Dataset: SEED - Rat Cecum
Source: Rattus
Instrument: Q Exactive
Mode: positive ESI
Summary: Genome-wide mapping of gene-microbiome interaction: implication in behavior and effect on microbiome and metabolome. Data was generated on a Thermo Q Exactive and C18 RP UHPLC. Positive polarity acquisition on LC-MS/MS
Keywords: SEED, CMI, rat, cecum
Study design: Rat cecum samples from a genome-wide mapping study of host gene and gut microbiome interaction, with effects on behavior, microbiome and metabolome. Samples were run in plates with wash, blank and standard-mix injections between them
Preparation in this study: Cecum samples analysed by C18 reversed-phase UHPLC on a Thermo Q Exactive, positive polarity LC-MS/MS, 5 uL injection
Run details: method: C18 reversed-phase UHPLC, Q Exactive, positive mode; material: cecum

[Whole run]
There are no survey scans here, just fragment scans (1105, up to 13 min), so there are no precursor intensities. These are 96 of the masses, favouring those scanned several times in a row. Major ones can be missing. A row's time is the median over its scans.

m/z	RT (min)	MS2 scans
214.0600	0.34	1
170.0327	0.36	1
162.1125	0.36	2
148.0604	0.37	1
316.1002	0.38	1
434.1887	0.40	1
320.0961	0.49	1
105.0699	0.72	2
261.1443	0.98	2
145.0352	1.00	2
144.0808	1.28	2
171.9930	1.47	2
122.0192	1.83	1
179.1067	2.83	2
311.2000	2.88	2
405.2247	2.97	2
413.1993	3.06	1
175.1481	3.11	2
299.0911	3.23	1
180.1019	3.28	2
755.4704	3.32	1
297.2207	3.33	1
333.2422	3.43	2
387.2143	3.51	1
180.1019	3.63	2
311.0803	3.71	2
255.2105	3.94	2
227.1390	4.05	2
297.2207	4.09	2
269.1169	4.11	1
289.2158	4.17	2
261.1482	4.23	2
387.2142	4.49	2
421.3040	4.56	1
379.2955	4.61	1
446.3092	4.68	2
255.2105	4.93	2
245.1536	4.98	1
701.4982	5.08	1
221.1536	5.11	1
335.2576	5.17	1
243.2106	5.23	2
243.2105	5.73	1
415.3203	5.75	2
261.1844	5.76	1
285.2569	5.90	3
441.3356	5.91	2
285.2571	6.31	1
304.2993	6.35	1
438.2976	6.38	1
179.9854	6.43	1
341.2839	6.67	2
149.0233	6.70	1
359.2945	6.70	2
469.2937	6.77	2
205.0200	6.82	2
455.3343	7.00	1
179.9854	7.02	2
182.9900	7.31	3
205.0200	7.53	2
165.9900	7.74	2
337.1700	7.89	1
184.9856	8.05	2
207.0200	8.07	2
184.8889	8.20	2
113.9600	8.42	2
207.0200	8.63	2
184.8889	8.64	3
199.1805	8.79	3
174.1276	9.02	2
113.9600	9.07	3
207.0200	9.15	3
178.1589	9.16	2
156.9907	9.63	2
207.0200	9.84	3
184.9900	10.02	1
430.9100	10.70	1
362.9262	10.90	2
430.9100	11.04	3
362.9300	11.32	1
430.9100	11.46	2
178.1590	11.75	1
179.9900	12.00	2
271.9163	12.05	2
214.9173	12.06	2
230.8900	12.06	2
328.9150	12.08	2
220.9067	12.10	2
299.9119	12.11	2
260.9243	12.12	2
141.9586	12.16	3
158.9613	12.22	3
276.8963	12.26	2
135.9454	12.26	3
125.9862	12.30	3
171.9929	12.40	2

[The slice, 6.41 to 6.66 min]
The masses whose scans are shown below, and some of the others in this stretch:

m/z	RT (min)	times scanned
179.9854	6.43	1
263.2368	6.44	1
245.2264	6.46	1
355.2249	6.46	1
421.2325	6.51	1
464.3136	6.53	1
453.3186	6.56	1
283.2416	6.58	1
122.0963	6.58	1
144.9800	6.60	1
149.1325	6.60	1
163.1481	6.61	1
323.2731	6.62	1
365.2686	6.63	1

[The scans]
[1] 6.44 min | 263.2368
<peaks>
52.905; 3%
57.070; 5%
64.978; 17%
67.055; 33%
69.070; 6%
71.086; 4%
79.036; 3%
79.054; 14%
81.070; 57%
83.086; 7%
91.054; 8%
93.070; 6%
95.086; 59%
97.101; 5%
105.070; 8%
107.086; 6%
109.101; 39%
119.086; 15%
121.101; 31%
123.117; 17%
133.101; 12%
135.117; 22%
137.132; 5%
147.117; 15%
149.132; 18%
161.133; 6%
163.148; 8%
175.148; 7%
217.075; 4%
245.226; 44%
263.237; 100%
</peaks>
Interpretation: Ion formula C18H31O+; adduct and structure open. Estimated probability 1.00. Likely class: Fatty Acyls.
Peak formulas, by exact mass:
- 57.070: C4H9+
- 67.055: C5H7+
- 69.070: C5H9+
- 71.086: C5H11+
- 79.054: C6H7+
- 81.070: C6H9+
- 83.086: C6H11+
- 91.054: C7H7+
- 93.070: C7H9+
- 95.086: C7H11+
- 97.101: C7H13+
- 105.070: C8H9+
- 107.086: C8H11+
- 109.101: C8H13+
- 119.086: C9H11+
- 121.101: C9H13+
- 123.117: C9H15+
- 133.101: C10H13+
- 135.117: C10H15+
- 137.132: C10H17+
- 147.117: C11H15+
- 149.132: C11H17+
- 161.133: C12H17+
- 163.148: C12H19+
- 175.148: C13H19+ (loss of C5H12O)
- 245.226: C18H29+ (loss of H2O)
- 263.237: C18H31O+ precursor

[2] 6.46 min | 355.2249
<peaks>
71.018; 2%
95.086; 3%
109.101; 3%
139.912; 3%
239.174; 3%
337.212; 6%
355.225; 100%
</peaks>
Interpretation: Tentative composition C21H32NaO3+. This scan alone may not settle the call.

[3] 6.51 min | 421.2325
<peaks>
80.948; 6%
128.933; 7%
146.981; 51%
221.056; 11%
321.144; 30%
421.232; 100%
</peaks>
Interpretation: [M+Na]+ of C18H39O7P; best candidate, uncertain: Tri(butoxyethyl)phosphate, CCCCOCCOP(=O)(OCCOCCCC)OCCOCCCC. Estimated probability 0.66. Likely class: Organic phosphoric acids and derivatives.
Ranked candidates for C18H39O7P [M+Na]+:
- Tri(butoxyethyl)phosphate, CCCCOCCOP(=O)(OCCOCCCC)OCCOCCCC, p=0.73
- not listed, p=0.27
Peak formulas, by exact mass:
- 146.981: C2H5NaO4P+
- 321.144: C12H27NaO6P+
- 421.232: C18H39NaO7P+ precursor

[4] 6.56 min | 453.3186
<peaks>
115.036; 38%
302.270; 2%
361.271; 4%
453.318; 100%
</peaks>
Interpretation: C24H46NaO6+; most likely C24H46O6 as [M+Na]+. No structure assigned. Estimated probability 0.72.
Peak formulas, by exact mass:
- 115.036: C3H8NaO3+
- 361.271: C21H38NaO3+ (loss of C3H8O3)
- 453.318: C24H46NaO6+ precursor

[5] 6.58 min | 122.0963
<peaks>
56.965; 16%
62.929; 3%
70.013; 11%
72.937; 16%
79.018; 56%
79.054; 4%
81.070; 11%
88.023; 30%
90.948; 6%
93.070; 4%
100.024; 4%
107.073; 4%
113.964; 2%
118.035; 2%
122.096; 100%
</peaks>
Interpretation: Ion formula C8H12N+; adduct and structure open. Much of the strong signal is not assigned to this ion.

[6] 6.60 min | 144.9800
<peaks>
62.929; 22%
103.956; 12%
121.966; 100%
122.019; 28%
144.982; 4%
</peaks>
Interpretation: Likely inorganic or metal-containing ion. Estimated probability 0.80.

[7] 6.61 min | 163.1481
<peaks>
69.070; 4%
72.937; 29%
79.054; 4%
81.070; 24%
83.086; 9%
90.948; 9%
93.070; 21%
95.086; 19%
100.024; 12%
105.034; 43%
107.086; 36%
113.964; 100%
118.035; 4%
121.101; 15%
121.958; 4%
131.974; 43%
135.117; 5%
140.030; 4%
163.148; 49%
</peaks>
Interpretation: Tentative composition C12H19+. Much of the strong signal is not assigned to this ion.

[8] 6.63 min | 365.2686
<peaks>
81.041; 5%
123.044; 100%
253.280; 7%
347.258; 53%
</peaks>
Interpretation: C22H37O4+; most likely C22H36O4 as [M+H]+. No structure assigned. Estimated probability 0.70.
Ranked candidates for C22H36O4 [M+H]+:
- 2,4-dihydroxy-6-pentadecylbenzoic acid, CCCCCCCCCCCCCCCc1cc(O)cc(O)c1C(=O)O, p=0.07
- CC(O)CCCCCCCCCC(=O)CCCCc1ccc(O)c(O)c1 (in silico), p=0.03
- not listed, p=0.90
Peak formulas, by exact mass:
- 123.044: C7H7O2+
- 347.258: C22H35O3+ (loss of H2O)

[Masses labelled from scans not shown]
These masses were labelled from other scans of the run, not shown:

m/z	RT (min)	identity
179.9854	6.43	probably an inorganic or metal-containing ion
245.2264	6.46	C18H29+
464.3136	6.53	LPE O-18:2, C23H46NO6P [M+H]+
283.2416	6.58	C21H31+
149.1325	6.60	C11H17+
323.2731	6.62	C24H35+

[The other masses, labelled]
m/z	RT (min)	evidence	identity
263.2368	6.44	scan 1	C18H31O+
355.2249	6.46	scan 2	tentatively C21H32NaO3+
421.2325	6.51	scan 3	tentatively Tri(butoxyethyl)phosphate, C18H39O7P [M+Na]+, usually a lab contaminant
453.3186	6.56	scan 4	probably C24H46O6 [M+Na]+
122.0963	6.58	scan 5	probably C8H12N+ (the spectrum may be mixed)
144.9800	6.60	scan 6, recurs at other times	probably an inorganic or metal-containing ion (perhaps background, or a peak's tail)
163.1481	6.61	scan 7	tentatively C12H19+ (the spectrum may be mixed)
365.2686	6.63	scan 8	probably C22H36O4 [M+H]+